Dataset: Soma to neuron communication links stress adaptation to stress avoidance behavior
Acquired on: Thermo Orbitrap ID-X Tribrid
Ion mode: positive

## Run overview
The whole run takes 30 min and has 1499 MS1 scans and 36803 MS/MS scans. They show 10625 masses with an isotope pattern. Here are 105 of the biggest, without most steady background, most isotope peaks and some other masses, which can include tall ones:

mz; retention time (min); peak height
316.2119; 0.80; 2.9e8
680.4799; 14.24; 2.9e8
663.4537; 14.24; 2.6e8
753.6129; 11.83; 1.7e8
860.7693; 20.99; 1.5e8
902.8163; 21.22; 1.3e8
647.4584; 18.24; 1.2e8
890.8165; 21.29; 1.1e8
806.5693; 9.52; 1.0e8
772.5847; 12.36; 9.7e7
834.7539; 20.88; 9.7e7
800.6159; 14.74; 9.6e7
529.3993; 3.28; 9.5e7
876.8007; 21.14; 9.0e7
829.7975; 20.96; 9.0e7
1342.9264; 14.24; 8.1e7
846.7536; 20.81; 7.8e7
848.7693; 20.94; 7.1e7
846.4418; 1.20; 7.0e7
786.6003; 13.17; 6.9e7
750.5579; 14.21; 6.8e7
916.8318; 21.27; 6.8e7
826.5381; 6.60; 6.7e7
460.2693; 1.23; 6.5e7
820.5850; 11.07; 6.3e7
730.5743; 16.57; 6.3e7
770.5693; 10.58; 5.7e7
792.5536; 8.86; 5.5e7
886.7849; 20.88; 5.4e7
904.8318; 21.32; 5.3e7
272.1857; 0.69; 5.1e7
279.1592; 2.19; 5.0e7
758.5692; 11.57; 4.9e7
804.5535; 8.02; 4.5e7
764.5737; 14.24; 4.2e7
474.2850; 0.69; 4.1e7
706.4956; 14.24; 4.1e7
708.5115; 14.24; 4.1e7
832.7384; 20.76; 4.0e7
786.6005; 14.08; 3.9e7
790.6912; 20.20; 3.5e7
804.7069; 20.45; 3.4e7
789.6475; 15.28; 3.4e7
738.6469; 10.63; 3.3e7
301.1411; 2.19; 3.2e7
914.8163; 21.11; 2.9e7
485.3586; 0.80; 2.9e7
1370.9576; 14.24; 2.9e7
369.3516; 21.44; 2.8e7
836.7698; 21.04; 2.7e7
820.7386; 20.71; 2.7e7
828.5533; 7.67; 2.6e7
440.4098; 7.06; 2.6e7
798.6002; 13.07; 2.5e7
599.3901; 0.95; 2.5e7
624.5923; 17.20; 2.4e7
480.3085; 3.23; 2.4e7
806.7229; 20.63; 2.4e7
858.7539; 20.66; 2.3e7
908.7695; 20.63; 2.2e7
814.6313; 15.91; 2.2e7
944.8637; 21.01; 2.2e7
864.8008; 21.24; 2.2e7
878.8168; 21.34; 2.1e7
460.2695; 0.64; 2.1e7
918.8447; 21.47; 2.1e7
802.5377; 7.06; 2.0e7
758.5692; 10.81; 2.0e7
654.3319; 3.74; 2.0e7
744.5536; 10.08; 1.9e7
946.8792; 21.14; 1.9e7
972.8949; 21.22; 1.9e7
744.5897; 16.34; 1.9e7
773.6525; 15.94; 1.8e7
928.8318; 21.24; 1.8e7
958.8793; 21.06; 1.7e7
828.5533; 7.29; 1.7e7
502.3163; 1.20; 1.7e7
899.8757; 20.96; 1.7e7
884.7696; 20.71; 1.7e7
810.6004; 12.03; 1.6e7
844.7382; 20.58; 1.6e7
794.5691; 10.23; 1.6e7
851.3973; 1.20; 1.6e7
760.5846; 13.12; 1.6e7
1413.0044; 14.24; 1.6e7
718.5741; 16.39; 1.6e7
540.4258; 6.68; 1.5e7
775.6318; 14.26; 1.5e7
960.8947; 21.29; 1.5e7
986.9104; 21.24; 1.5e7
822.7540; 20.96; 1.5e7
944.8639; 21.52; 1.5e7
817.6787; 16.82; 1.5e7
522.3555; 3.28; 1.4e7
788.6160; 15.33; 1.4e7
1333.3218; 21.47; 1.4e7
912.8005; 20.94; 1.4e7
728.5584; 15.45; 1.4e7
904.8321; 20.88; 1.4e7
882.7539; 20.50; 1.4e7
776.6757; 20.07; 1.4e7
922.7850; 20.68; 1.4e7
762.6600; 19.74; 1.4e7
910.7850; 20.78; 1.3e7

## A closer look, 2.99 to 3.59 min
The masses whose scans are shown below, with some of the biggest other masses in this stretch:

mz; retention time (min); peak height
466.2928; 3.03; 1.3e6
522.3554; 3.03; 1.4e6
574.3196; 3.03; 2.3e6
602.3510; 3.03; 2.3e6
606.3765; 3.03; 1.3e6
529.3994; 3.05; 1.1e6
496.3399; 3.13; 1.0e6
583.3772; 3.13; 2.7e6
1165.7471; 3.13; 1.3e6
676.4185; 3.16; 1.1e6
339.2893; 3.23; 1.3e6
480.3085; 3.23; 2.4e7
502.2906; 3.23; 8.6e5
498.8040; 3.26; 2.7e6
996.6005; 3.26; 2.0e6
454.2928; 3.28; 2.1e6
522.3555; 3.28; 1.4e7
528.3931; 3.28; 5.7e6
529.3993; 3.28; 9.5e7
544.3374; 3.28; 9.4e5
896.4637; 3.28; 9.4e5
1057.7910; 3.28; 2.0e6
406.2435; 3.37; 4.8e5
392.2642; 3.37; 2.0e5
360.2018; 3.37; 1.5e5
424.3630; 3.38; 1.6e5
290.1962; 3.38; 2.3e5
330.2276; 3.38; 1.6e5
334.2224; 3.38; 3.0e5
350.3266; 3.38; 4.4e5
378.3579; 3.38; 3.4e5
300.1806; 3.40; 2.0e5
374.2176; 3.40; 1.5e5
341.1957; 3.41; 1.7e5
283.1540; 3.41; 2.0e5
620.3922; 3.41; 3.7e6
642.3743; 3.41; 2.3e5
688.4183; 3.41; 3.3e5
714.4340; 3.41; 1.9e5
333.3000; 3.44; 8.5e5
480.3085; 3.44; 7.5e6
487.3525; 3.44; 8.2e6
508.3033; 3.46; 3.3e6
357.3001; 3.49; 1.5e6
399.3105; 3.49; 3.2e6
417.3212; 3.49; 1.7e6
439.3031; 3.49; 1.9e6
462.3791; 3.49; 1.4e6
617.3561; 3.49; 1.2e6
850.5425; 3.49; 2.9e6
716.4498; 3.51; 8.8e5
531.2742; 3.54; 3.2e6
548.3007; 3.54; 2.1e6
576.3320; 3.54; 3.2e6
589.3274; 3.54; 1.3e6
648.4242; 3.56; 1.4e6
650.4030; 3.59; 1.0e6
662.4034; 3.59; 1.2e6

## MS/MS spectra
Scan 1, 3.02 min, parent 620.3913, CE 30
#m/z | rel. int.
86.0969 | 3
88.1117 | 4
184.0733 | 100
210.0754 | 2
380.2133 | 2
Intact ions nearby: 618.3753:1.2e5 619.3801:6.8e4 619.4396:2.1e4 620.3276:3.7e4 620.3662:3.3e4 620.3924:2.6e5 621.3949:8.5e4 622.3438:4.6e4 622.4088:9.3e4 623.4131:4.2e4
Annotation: Ion formula probably C31H59NO9P+.
Peaks: m/z 184.0733 C5H15NO4P+

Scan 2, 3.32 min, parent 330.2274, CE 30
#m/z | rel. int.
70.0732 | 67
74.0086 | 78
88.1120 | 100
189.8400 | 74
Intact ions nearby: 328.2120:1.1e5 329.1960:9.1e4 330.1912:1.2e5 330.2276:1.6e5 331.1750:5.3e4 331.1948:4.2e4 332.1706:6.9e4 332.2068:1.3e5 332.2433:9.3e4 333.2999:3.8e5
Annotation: Ion formula probably C17H32NO5+. Some main peaks are unassigned, so the spectrum may be mixed.

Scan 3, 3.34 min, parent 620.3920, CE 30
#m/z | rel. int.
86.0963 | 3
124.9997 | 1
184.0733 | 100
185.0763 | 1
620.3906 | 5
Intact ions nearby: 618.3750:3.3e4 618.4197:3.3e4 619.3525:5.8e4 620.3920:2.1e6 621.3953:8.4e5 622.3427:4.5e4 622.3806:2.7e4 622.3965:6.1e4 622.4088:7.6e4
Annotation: Composition C31H59NO9P+; not identified further. Estimated probability 0.97. Class: Glycerophospholipids.
Peaks: m/z 620.3906 precursor; m/z 184.0733 C5H15NO4P+

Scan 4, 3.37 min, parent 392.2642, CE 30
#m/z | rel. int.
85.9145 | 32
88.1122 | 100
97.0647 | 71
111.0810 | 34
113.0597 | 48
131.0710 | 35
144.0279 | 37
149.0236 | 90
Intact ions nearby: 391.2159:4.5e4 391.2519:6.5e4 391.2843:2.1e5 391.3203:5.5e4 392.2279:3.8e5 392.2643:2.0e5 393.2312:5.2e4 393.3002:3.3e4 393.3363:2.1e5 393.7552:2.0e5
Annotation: Ion formula probably C19H38NO7+. Estimated probability 0.61. The spectrum may be mixed.
Peaks: m/z 149.0236 C8H5O3+; m/z 144.0279 C5H6NO4+; m/z 131.0710 C6H11O3+; m/z 113.0597 C6H9O2+; m/z 111.0810 C7H11O+; m/z 97.0647 C6H9O+; m/z 88.1122 C5H14N+

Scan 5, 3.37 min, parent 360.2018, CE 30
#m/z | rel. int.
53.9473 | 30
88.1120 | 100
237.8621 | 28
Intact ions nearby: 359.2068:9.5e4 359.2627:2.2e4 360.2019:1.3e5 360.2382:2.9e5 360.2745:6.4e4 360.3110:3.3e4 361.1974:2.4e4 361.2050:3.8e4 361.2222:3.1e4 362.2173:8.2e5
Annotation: Composition C17H30NO7+; not identified further. This ion alone may not settle the call. Estimated probability 0.90.
Peaks: m/z 88.1120 C5H14N+

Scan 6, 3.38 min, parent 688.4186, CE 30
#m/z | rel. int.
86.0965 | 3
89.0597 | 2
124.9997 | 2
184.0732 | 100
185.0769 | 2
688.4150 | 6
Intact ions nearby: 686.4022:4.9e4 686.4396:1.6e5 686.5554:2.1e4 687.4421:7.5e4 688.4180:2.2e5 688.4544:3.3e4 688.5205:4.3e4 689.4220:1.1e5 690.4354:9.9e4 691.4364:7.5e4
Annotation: Likely the lipid PS 29:3 (C35H62NO10P, [M+H]+). This scan alone may not settle the call. Estimated probability 0.81.
Peaks: m/z 688.4150 precursor; m/z 184.0732 C5H15NO4P+

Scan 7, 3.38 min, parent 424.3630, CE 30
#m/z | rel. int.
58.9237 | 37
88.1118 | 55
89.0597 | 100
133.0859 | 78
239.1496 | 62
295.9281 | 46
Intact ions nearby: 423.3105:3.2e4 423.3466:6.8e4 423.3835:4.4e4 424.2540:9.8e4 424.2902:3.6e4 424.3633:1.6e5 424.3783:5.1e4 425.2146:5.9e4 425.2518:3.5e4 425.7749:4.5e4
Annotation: Composition C22H50NO6+; not identified further. Estimated probability 0.98. Class: Organooxygen compounds.

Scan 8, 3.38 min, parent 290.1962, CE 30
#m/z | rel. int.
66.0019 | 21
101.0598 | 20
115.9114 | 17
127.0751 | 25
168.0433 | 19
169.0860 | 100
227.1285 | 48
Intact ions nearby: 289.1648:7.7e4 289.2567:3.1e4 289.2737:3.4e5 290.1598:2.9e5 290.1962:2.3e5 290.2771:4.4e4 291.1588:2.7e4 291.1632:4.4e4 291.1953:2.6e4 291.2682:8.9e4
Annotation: Likely formula C14H24O5 ([M+NH4]+, ion C14H28NO5+). Some main peaks are unassigned, so the spectrum may be mixed. The spectrum may be mixed.

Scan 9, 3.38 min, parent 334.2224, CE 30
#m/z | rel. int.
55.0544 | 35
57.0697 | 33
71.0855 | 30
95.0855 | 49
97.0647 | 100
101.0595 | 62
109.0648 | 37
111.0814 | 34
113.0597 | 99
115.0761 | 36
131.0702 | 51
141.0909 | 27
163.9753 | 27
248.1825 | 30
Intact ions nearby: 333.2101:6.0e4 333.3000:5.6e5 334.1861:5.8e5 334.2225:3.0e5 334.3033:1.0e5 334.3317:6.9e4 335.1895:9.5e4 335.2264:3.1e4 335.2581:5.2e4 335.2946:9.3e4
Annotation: Likely formula C16H28O6 ([M+NH4]+, ion C16H32NO6+). Estimated probability 0.73. The spectrum may be mixed.
Peaks: m/z 141.0909 C8H13O2+; m/z 131.0702 C6H11O3+; m/z 115.0761 C6H11O2+; m/z 113.0597 C6H9O2+; m/z 109.0648 C7H9O+; m/z 101.0595 C5H9O2+; m/z 97.0647 C6H9O+; m/z 95.0855 C7H11+; m/z 71.0855 C5H11+; m/z 57.0697 C4H9+; m/z 55.0544 C4H7+

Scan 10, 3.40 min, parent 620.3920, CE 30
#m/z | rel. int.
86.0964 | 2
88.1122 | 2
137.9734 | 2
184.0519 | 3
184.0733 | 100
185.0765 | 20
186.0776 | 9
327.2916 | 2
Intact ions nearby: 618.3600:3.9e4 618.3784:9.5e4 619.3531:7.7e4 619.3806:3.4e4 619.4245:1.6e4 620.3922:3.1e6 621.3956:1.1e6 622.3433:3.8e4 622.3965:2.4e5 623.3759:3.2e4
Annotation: Ion formula probably C31H59NO9P+.
Peaks: m/z 184.0733 C5H15NO4P+

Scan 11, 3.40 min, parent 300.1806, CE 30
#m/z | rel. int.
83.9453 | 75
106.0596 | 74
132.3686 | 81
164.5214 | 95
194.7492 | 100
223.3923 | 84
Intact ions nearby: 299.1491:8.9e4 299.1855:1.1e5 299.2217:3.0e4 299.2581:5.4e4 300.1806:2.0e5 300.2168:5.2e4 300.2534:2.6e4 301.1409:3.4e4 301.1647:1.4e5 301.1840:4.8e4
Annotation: Ion formula probably C15H26NO5+. This scan alone may not settle the call. Some main peaks are unassigned, so the spectrum may be mixed.

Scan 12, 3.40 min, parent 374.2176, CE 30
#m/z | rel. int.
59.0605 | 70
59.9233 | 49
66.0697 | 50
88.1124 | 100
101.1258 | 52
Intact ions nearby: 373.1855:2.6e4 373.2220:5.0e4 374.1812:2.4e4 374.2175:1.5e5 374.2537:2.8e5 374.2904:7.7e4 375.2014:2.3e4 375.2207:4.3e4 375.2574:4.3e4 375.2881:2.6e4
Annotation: Ion formula probably C18H32NO7+. This scan alone may not settle the call. Some main peaks are unassigned, so the spectrum may be mixed. The spectrum may be mixed.

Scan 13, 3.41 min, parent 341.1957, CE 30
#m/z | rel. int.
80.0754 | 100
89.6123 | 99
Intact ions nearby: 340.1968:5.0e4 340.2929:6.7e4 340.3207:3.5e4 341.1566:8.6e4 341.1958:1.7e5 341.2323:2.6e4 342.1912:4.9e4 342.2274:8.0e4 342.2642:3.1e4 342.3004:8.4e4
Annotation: Ion formula probably C18H29O6+. This ion alone may not settle the call. Some main peaks are unassigned, so the spectrum may be mixed.

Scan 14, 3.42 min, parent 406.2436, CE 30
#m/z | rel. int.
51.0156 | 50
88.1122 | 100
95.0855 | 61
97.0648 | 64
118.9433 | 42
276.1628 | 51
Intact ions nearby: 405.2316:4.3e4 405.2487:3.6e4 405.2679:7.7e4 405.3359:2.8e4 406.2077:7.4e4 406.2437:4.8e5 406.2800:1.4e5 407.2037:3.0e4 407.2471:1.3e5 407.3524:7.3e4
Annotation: Ion formula probably C19H36NO8+. This scan alone may not settle the call. Estimated probability 0.88.
Peaks: m/z 97.0648 C6H9O+; m/z 95.0855 C7H11+; m/z 88.1122 C5H14N+

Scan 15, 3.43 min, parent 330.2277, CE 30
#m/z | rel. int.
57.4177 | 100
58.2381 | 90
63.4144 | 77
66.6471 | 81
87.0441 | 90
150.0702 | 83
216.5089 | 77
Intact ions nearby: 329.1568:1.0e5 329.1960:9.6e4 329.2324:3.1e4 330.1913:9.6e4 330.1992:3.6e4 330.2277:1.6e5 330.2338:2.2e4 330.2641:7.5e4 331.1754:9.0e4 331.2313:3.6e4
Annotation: Composition C17H32NO5+; not identified further. This scan alone may not settle the call. Some main peaks are unassigned, so the spectrum may be mixed. The spectrum may be mixed.

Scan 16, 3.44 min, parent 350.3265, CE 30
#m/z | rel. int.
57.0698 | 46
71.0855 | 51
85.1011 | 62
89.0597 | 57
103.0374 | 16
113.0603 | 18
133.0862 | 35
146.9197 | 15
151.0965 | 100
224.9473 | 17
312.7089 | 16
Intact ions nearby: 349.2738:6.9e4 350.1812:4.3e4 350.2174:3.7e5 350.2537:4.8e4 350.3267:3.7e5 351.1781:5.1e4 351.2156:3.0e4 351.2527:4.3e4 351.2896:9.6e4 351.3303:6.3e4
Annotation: Tentatively 2-[2-(2-tridecoxyethoxy)ethoxy]ethanol, CCCCCCCCCCCCCOCCOCCOCCO or a related isomer (C19H40O4, [M+NH4]+). Estimated probability 0.56. Class: Organooxygen compounds. The spectrum may be mixed.
Peaks: m/z 151.0965 C6H15O4+; m/z 113.0603 C6H9O2+; m/z 85.1011 C6H13+; m/z 71.0855 C5H11+; m/z 57.0698 C4H9+

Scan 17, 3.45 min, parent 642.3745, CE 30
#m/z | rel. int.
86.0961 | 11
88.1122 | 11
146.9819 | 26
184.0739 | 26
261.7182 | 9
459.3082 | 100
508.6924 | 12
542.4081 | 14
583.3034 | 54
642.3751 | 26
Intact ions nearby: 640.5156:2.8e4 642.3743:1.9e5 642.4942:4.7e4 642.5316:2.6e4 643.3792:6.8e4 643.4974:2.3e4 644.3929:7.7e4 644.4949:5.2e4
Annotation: Ion formula probably C31H58NNaO9P+.
Peaks: m/z 642.3751 precursor; m/z 146.9819 C2H5NaO4P+; m/z 88.1122 C5H14N+; m/z 86.0961 C5H12N+

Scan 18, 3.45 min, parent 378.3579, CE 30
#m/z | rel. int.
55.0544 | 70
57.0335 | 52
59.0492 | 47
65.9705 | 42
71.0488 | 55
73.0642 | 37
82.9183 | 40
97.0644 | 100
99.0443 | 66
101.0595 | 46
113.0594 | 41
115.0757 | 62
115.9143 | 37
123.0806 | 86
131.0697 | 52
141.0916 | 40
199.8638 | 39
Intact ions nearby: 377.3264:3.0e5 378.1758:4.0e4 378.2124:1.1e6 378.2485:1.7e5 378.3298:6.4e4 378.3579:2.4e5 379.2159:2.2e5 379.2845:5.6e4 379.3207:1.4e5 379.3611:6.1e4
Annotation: Ion formula probably C21H48NO4+. This spectrum alone may not be enough to confirm it. Estimated probability 0.72. The spectrum may be mixed.
Peaks: m/z 141.0916 C8H13O2+; m/z 131.0697 C6H11O3+; m/z 123.0806 C8H11O+; m/z 115.0757 C6H11O2+; m/z 113.0594 C6H9O2+; m/z 101.0595 C5H9O2+; m/z 99.0443 C5H7O2+; m/z 97.0644 C6H9O+; m/z 73.0642 C4H9O+; m/z 71.0488 C4H7O+; m/z 59.0492 C3H7O+; m/z 57.0335 C3H5O+; m/z 55.0544 C4H7+
Chance of each structure for C21H44O4 [M+NH4]+: 2-[2-(2-pentadecoxyethoxy)ethoxy]ethanol, CCCCCCCCCCCCCCCOCCOCCOCCO (0.26); something else (0.74)

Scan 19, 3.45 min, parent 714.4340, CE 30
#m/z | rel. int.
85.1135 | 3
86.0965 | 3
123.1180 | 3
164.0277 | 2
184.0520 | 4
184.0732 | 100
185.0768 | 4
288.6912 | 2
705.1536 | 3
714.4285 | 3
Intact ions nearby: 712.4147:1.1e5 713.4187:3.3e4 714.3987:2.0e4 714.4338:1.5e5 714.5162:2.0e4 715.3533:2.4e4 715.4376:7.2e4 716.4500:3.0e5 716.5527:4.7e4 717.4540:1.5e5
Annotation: Tentatively the lipid PS 31:4 (C37H64NO10P, [M+H]+). This scan alone may not settle the call. Estimated probability 0.67.
Peaks: m/z 714.4285 precursor; m/z 184.0732 C5H15NO4P+

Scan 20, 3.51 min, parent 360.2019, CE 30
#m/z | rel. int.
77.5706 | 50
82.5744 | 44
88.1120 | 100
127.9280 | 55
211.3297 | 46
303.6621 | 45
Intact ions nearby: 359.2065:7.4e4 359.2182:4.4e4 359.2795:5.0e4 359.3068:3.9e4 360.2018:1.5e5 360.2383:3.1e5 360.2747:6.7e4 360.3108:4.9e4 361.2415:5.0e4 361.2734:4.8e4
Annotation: Ion formula probably C17H30NO7+. This ion alone may not settle the call. Some main peaks are unassigned, so the spectrum may be mixed. The spectrum may be mixed.

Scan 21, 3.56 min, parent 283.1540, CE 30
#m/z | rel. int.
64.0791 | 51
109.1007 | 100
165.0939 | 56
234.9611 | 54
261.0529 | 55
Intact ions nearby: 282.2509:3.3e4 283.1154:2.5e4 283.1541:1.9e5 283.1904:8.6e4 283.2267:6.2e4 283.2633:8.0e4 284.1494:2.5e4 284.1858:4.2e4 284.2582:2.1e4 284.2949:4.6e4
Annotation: Ion formula probably C15H23O5+. This scan alone may not settle the call. Some main peaks are unassigned, so the spectrum may be mixed. The spectrum may be mixed.

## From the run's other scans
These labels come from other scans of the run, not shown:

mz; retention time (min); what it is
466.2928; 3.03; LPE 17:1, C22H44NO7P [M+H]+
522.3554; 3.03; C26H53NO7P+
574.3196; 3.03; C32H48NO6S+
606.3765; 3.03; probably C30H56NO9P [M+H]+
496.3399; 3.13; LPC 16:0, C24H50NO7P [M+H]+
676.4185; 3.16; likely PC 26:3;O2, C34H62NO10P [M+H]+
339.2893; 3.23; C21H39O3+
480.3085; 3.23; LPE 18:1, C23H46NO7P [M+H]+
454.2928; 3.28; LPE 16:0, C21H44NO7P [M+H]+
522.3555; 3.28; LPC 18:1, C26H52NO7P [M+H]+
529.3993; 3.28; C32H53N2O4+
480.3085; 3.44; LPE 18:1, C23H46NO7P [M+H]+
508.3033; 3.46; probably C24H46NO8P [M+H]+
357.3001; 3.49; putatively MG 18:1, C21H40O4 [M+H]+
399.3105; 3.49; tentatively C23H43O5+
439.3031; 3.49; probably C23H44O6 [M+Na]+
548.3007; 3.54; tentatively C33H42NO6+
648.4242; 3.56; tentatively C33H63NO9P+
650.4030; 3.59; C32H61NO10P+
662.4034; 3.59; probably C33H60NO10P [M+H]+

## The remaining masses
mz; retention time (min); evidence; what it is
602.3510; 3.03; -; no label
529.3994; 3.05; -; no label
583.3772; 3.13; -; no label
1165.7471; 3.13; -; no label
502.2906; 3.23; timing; probably [M+Na]+ of the molecule that gives 480.3085 (LPE 18:1)
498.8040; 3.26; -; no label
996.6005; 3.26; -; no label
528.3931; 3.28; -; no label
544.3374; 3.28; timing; probably [M+Na]+ of the molecule that gives 522.3555 (LPC 18:1)
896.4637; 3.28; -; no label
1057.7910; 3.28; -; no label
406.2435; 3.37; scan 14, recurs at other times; tentatively C19H36NO8+ (perhaps background, or a peak's tail)
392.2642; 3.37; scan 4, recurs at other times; tentatively C19H38NO7+ (the spectrum may be mixed) (perhaps background, or a peak's tail)
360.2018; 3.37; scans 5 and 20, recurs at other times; probably C17H30NO7+ (perhaps background, or a peak's tail)
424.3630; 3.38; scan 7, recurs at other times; C22H50NO6+ (perhaps background, or a peak's tail)
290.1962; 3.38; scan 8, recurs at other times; probably C14H24O5 [M+NH4]+ (the spectrum may be mixed) (perhaps background, or a peak's tail)
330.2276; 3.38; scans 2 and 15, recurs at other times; tentatively C17H32NO5+ (the spectrum may be mixed) (perhaps background, or a peak's tail)
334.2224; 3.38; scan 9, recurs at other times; probably C16H28O6 [M+NH4]+ (the spectrum may be mixed) (perhaps background, or a peak's tail)
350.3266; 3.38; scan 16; tentatively 2-[2-(2-tridecoxyethoxy)ethoxy]ethanol or an isomer, C19H40O4 [M+NH4]+ (the spectrum may be mixed), usually a lab contaminant
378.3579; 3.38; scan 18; tentatively C21H48NO4+ (the spectrum may be mixed)
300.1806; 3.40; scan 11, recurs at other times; tentatively C15H26NO5+ (the spectrum may be mixed) (perhaps background, or a peak's tail)
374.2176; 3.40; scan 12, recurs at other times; tentatively C18H32NO7+ (the spectrum may be mixed) (perhaps background, or a peak's tail)
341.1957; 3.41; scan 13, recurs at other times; tentatively C18H29O6+ (the spectrum may be mixed) (perhaps background, or a peak's tail)
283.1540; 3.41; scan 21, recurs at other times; tentatively C15H23O5+ (the spectrum may be mixed) (perhaps background, or a peak's tail)
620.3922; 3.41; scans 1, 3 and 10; tentatively C31H59NO9P+
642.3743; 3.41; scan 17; tentatively C31H58NNaO9P+
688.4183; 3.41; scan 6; likely PS 29:3, C35H62NO10P [M+H]+
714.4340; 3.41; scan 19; tentatively PS 31:4, C37H64NO10P [M+H]+
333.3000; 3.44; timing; probably [M+H]+ of the molecule that gives 350.3266 (tentatively 2-[2-(2-tridecoxyethoxy)ethoxy]ethanol or an isomer), usually a lab contaminant
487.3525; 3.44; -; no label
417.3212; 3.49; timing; probably [M+H]+ of the molecule that gives 439.3031 (C23H44O6)
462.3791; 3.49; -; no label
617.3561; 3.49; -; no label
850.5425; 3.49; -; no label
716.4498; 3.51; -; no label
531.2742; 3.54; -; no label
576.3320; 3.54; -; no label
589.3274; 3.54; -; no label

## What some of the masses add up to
- At 3.23 min, 2 masses probably come from one molecule, LPE 18:1 (C23H46NO7P): 480.3085 [M+H]+ and 502.2906 [M+Na]+.
- At 3.28 min, 2 masses probably come from one molecule, LPC 18:1 (C26H52NO7P): 522.3555 [M+H]+ and 544.3374 [M+Na]+.
- At 3.38 min, 2 masses probably come from one molecule, tentatively 2-[2-(2-tridecoxyethoxy)ethoxy]ethanol or an isomer (C19H40O4), usually a lab contaminant: 350.3266 [M+NH4]+ and 333.3000 [M+H]+.
- At 3.49 min, 2 masses probably come from one molecule, C23H44O6: 439.3031 [M+Na]+ and 417.3212 [M+H]+.